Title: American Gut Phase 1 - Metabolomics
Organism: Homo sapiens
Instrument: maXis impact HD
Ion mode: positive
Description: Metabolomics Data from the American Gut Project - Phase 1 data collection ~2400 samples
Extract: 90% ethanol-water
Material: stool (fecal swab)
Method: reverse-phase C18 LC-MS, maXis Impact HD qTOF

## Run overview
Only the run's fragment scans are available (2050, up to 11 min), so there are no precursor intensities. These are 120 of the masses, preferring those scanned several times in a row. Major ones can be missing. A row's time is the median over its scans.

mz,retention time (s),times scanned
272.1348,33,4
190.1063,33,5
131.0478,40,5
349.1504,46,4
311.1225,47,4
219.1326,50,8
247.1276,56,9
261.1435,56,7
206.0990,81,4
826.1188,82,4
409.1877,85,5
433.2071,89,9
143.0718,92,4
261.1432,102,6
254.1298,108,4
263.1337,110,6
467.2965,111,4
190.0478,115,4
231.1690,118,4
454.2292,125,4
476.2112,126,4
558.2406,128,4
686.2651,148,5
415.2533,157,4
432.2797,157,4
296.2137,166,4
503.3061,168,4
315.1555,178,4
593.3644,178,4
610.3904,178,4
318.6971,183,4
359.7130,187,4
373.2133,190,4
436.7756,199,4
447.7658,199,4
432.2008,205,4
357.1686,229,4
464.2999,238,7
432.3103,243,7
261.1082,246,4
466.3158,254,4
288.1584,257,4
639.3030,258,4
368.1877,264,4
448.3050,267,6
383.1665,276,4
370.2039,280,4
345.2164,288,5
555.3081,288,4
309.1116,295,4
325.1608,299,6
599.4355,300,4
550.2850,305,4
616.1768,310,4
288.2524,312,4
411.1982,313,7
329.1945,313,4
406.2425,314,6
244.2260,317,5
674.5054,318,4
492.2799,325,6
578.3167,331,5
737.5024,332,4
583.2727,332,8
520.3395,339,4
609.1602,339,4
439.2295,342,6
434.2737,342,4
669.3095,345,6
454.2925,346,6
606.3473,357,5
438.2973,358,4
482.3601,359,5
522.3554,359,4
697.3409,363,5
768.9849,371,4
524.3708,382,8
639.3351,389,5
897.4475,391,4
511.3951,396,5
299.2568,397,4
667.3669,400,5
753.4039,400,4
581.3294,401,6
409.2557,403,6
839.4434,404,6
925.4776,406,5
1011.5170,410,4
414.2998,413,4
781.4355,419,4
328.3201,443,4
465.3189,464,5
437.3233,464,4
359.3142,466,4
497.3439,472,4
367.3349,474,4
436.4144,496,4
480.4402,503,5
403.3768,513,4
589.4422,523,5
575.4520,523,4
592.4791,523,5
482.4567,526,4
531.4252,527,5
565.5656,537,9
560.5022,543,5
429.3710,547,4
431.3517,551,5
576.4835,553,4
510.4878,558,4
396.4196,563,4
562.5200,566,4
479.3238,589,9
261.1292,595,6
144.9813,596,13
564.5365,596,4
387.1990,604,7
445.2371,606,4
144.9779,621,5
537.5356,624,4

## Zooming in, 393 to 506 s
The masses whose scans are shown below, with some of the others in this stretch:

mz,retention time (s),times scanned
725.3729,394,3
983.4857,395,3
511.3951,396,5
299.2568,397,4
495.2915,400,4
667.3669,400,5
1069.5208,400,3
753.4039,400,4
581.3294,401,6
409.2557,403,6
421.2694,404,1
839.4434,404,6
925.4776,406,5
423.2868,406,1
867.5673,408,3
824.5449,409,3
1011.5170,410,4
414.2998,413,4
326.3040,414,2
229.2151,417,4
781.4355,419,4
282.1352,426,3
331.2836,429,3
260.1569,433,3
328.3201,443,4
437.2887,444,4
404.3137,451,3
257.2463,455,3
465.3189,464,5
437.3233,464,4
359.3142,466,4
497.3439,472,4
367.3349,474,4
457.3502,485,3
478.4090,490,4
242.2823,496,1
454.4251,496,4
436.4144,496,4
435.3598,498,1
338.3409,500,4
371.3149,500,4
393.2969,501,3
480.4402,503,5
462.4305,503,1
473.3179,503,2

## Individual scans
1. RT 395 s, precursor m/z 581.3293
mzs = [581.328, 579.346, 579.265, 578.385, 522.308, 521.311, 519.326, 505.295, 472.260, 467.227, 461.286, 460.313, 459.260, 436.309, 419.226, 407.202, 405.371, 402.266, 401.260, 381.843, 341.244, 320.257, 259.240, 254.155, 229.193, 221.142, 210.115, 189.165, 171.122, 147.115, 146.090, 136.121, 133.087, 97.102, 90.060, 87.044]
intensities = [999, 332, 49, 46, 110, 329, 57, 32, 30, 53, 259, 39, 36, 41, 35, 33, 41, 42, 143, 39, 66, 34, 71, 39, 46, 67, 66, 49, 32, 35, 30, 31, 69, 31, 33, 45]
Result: Ion formula probably C29H50NaO10+. This scan alone may not settle the call. (p = 0.72).
Fragment ions:
- 87.044 C4H7O2+
- 147.115 C11H15+
- 229.193 C17H25+
- 259.240 C19H31+
- 341.244 C21H34NaO2+
- 401.260 C23H38NaO4+
- 407.202 C20H32NaO7+
- 419.226 C20H35O9+
- 519.326 C28H48NaO7+ loss of CH2O3
- 521.311 C29H45O8+
- 581.328 C29H50NaO10+ (precursor)

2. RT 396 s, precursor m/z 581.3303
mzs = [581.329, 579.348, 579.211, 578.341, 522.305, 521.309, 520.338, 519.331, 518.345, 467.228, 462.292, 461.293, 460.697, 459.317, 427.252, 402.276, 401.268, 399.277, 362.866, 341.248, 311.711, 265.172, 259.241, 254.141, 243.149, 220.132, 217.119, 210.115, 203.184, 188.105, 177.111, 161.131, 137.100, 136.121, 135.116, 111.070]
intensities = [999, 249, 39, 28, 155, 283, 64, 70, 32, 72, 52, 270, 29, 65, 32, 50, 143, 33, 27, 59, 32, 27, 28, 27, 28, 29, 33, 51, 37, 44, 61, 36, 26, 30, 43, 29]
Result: Ion formula probably C31H49O10+. This scan alone may not settle the call.

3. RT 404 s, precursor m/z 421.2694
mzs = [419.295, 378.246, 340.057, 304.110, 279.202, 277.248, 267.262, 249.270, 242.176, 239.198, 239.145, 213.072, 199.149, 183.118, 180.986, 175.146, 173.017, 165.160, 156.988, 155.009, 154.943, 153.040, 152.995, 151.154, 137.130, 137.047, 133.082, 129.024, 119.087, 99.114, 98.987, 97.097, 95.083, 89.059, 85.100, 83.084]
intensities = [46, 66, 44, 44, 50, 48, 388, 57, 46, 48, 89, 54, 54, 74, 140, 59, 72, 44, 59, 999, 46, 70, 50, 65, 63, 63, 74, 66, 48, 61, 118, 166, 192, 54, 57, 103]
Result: Ion formula probably C21H42O6P+. (p = 0.55).
Fragment ions:
- 83.084 C6H11+
- 85.100 C6H13+
- 95.083 C7H11+
- 155.009 C3H8O5P+
- 156.988 C2H6O6P+
- 175.146 C13H19+
- 239.198 C15H27O2+
Candidates for C21H41O6P [M+H]+, with the chance of each:
- 0.32 CPA(18:0/0:0), CCCCCCCCCCCCCCCCCC(=O)OCC1COP(=O)(O)O1
- 0.03 CCCCCCCC=CCCCCCCCCC1OCC(COP(=O)(O)O)O1
- 0.65 something else

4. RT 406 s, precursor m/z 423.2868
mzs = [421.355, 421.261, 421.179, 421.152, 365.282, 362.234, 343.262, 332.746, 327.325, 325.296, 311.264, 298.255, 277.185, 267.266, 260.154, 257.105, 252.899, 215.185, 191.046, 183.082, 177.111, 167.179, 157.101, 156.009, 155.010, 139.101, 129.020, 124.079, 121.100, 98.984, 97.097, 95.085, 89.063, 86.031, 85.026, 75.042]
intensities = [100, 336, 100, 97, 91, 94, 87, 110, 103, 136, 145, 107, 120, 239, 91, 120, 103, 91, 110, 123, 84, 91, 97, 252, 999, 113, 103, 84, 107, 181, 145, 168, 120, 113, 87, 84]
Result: Ion formula probably C21H44O6P+.

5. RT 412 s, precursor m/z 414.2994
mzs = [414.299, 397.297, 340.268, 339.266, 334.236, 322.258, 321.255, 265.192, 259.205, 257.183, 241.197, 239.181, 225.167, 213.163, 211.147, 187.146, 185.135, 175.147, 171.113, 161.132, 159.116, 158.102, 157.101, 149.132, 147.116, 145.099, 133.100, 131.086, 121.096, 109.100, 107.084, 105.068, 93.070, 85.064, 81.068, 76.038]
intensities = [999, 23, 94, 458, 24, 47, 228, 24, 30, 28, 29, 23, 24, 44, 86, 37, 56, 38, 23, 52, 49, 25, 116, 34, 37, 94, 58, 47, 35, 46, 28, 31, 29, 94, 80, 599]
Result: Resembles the [M+H-2H2O]+ spectrum of Ala-HDCA (CC(NC(=O)CCC(C)C1CCC2C3CC(O)C4CC(O)CCC4(C)C3CCC12C)C(=O)O, m/z 428.3159); the precursor differs by -CH2. Ion formula C26H40NO3+. Treat the relationship as a lead only.
Fragment ions:
- 76.038 C2H6NO2+
- 81.068 C6H9+
- 85.064 C5H9O+
- 93.070 C7H9+
- 107.084 C8H11+
- 109.100 C8H13+
- 133.100 C10H13+
- 145.099 C11H13+
- 147.116 C11H15+
- 149.132 C11H17+
- 157.101 C12H13+
- 159.116 C12H15+
- 161.132 C12H17+
- 175.147 C13H19+
- 187.146 C14H19+
- 211.147 C16H19+
- 213.163 C16H21+
- 259.205 C18H27O+
- 321.255 C24H33+ loss of C2H7NO3
- 339.266 C24H35O+ loss of C2H5NO2
- 414.299 C26H40NO3+ (precursor)

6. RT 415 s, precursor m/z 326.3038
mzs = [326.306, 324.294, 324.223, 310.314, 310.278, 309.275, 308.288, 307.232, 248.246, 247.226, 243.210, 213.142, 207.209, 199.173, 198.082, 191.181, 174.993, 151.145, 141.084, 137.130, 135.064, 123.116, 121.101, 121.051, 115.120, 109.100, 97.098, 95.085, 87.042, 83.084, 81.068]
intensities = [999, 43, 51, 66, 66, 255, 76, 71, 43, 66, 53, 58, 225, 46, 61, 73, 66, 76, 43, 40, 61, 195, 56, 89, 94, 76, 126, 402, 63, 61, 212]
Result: Composition C20H40NO2+; not identified further. (p = 1.00).
Fragment ions:
- 81.068 C6H9+
- 83.084 C6H11+
- 87.042 C4H7O2+
- 95.085 C7H11+
- 109.100 C8H13+
- 121.101 C9H13+
- 123.116 C9H15+
- 137.130 C10H17+
- 207.209 C15H27+
- 309.275 C20H37O2+ loss of NH3
- 326.306 C20H40NO2+ (precursor)

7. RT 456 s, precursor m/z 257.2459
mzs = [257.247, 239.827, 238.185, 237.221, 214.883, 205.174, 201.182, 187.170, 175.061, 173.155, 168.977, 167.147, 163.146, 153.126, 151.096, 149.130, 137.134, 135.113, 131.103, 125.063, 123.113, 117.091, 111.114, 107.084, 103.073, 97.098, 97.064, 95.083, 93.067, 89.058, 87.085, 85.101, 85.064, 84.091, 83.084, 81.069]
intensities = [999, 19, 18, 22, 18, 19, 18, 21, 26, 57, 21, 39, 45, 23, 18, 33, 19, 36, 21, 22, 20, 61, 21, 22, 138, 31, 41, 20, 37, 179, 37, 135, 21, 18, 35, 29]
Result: Composition C16H33O2+; not identified further. (p = 1.00). Likely class: Fatty Acyls.
Fragment ions:
- 81.069 C6H9+
- 85.064 C5H9O+
- 85.101 C6H13+
- 95.083 C7H11+
- 97.064 C6H9O+
- 103.073 C5H11O2+
- 107.084 C8H11+
- 117.091 C6H13O2+
- 257.247 C16H33O2+ (precursor)
Candidates for C16H32O2 [M+H]+, with the chance of each:
- 0.46 Methyl pentadecanoate, CCCCCCCCCCCCCCC(=O)OC
- 0.54 something else

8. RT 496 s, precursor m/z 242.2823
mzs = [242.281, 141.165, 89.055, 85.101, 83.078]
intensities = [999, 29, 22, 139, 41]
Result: Composition C16H36N+; not identified further. (p = 0.92). Likely class: Organonitrogen compounds.
Fragment ions:
- 85.101 C6H13+
- 242.281 C16H36N+ (precursor)

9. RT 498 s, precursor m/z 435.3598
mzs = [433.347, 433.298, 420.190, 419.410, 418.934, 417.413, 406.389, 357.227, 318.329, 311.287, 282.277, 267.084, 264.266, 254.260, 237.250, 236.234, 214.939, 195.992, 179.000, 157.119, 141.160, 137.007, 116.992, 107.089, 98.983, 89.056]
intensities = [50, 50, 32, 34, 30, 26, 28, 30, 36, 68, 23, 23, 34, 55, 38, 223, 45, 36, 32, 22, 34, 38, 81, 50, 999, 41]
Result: [M+H]+ of C24H51O4P; a weak lead is Tris(2-ethylhexyl)phosphate, CCCCC(CC)COP(=O)(OCC(CC)CCCC)OCC(CC)CCCC or something close to it. (p = 0.56). Likely class: Organic phosphoric acids and derivatives.
Fragment ions:
- 98.983 H4O4P+
Candidates for C24H51O4P [M+H]+, with the chance of each:
- 0.36 Tris(2-ethylhexyl)phosphate, CCCCC(CC)COP(=O)(OCC(CC)CCCC)OCC(CC)CCCC
- 0.64 something else

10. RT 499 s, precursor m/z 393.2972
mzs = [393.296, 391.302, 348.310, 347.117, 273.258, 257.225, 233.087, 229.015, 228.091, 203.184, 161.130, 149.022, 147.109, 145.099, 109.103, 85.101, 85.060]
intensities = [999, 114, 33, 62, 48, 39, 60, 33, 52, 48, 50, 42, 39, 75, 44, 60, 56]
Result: Ion formula probably C24H41O4+. This scan alone may not settle the call.

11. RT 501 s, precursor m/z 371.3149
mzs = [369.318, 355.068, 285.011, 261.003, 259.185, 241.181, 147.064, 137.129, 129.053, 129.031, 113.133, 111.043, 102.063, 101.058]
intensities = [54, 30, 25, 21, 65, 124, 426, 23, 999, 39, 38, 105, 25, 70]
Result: Composition C22H43O4+; not identified further. This scan alone may not settle the call. (p = 0.96).
Fragment ions:
- 101.058 C5H9O2+
- 111.043 C6H7O2+
- 129.053 C6H9O3+
- 147.064 C6H11O4+

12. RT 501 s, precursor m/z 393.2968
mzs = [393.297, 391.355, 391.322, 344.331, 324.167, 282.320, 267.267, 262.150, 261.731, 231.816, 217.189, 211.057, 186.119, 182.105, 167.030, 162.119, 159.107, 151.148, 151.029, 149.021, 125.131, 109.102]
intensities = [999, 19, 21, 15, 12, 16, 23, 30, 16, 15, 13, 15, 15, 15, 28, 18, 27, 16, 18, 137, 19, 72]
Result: Ion formula probably C24H41O4+. This scan alone may not settle the call.

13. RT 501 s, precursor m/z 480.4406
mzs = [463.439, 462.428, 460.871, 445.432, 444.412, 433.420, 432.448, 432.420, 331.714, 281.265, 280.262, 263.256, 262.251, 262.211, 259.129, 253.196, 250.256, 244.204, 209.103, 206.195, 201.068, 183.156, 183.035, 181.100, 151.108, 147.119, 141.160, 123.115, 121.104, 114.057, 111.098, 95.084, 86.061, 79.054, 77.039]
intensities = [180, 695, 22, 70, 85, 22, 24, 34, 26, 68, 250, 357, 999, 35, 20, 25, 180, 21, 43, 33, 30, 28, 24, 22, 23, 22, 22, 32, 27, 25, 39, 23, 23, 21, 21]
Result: A weak lead: Cer 30:2;O2, C30H57NO3, [M+H]+. This scan alone may not settle the call. (p = 0.65).
Fragment ions:
- 262.251 C18H32N+
- 280.262 C18H34NO+
- 462.428 C30H56NO2+ loss of H2O

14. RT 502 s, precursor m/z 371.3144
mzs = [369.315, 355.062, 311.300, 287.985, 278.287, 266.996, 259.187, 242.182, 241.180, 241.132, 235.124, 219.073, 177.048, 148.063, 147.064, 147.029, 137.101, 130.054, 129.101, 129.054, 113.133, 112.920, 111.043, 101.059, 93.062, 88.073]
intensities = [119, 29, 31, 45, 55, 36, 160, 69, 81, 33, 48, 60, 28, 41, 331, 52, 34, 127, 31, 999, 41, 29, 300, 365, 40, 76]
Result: Composition C22H43O4+; not identified further. This scan alone may not settle the call. (p = 0.96).
Fragment ions:
- 101.059 C5H9O2+
- 111.043 C6H7O2+
- 129.054 C6H9O3+
- 147.064 C6H11O4+
- 259.187 C14H27O4+

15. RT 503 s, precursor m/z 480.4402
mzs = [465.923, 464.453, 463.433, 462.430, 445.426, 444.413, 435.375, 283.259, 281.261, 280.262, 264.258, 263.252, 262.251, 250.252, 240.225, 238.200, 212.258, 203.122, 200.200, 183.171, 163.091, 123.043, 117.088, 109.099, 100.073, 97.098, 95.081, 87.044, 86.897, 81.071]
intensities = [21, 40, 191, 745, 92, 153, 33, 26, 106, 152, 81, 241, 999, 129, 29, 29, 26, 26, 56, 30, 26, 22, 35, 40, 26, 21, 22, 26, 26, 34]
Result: A weak lead: Cer 30:2;O2, C30H57NO3, [M+H]+. (p = 0.68).
Fragment ions:
- 200.200 C12H26NO+
- 250.252 C17H32N+
- 262.251 C18H32N+
- 280.262 C18H34NO+
- 444.413 C30H54NO+ loss of 2 H2O
- 462.430 C30H56NO2+ loss of H2O

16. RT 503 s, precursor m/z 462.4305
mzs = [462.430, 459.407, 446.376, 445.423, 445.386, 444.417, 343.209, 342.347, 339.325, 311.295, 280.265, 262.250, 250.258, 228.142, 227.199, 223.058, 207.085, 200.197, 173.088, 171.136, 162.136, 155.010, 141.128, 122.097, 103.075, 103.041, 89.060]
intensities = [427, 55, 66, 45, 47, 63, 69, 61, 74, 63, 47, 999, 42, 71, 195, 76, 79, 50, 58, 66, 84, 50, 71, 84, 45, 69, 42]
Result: Appears at about the same time as scan 13, and together they fit one molecule, C30H57NO3, as [M+H]+ there and [M+H-H2O]+ here. A weak lead: Cer 30:2;O2, C30H57NO3, [M+H-H2O]+. This ion alone may not settle the call. (p = 0.53).
Fragment ions:
- 103.075 C5H11O2+
- 171.136 C10H19O2+
- 227.199 C14H27O2+
- 262.250 C18H32N+
- 339.325 C22H43O2+
- 444.417 C30H54NO+ loss of H2O
- 462.430 C30H56NO2+ (precursor)

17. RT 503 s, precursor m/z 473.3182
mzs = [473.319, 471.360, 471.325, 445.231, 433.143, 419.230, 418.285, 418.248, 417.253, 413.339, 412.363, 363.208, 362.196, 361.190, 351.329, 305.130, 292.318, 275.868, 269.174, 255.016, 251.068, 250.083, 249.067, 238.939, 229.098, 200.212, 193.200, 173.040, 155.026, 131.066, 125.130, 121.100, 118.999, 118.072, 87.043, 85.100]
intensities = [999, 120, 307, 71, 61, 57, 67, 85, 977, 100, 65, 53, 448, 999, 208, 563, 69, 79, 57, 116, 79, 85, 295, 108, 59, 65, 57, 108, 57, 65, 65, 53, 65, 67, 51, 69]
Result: Comes out with scan 9, and the two masses fit one molecule, C24H51O4P, as [M+H]+ there and [M+K]+ here. Without that clue: Losses from the precursor: C4H8 to 417.253. By mass alone: 87.043 C4H7O2+, 85.100 C6H13+. No confident formula. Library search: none.

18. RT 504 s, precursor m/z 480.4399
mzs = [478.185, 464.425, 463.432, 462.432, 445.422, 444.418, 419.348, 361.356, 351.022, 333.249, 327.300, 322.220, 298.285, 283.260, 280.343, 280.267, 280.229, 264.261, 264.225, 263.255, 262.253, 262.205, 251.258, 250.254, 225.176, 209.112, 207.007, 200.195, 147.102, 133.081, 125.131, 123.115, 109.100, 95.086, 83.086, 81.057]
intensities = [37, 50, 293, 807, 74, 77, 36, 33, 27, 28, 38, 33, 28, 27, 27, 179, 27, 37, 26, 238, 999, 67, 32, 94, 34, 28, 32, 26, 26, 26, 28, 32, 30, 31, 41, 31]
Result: Ion formula probably C30H58NO3+. This scan alone may not settle the call.

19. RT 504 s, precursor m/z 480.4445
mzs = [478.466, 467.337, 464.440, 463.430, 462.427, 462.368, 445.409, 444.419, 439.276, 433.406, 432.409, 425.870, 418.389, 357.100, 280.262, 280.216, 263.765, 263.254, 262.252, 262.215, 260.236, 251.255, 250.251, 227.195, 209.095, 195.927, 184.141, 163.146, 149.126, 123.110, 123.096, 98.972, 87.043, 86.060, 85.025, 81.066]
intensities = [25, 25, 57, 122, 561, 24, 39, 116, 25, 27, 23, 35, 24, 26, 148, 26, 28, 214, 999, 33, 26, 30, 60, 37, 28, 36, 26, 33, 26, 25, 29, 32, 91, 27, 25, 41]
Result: A weak lead: Cer 30:2;O2, C30H57NO3, [M+H]+. (p = 0.68).
Fragment ions:
- 87.043 C4H7O2+
- 250.251 C17H32N+
- 262.252 C18H32N+
- 280.262 C18H34NO+
- 444.419 C30H54NO+ loss of 2 H2O
- 462.427 C30H56NO2+ loss of H2O

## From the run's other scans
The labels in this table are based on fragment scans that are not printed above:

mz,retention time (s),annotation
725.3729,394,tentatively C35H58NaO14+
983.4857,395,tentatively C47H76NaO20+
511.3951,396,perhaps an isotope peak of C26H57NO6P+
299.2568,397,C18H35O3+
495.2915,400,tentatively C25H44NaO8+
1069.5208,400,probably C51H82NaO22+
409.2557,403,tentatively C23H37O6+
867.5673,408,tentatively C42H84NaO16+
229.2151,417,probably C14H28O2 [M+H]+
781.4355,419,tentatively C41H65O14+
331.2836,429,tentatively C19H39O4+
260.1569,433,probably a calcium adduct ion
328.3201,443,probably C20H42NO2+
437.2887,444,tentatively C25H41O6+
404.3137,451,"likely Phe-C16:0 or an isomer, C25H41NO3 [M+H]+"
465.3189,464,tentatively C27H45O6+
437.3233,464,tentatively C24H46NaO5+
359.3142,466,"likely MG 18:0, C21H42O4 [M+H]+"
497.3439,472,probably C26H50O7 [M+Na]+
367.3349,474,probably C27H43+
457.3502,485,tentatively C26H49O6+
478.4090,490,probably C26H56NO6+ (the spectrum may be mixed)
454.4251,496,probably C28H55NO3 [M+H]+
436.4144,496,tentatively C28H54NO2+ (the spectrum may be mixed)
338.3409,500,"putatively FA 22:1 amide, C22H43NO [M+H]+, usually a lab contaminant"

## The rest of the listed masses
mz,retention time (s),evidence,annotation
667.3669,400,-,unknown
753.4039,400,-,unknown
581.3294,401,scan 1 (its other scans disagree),tentatively C29H50NaO10+
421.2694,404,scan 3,tentatively C21H42O6P+
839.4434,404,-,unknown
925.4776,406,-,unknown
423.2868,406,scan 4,tentatively C21H44O6P+
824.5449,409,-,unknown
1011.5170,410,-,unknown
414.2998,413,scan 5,C26H40NO3+
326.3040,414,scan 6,C20H40NO2+
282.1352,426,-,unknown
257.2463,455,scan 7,C16H33O2+
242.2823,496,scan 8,C16H36N+
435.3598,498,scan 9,"tentatively Tris(2-ethylhexyl)phosphate or an isomer, C24H51O4P [M+H]+, usually a lab contaminant"
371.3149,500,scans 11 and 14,probably C22H43O4+
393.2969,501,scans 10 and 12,tentatively C24H41O4+
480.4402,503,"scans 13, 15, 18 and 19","tentatively Cer 30:2;O2, C30H57NO3 [M+H]+"
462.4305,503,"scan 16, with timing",probably [M+H-H2O]+ of the molecule that gives 480.4402 (tentatively Cer 30:2;O2)
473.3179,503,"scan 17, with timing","probably [M+K]+ of the molecule that gives 435.3598 (tentatively Tris(2-ethylhexyl)phosphate or an isomer), usually a lab contaminant"

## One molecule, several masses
- At 498 s, 2 masses probably come from one molecule, tentatively Tris(2-ethylhexyl)phosphate or an isomer (C24H51O4P), usually a lab contaminant: 435.3598 [M+H]+ and 473.3179 [M+K]+.
- At 503 s, 2 masses probably come from one molecule, tentatively Cer 30:2;O2 (C30H57NO3): 480.4402 [M+H]+ and 462.4305 [M+H-H2O]+.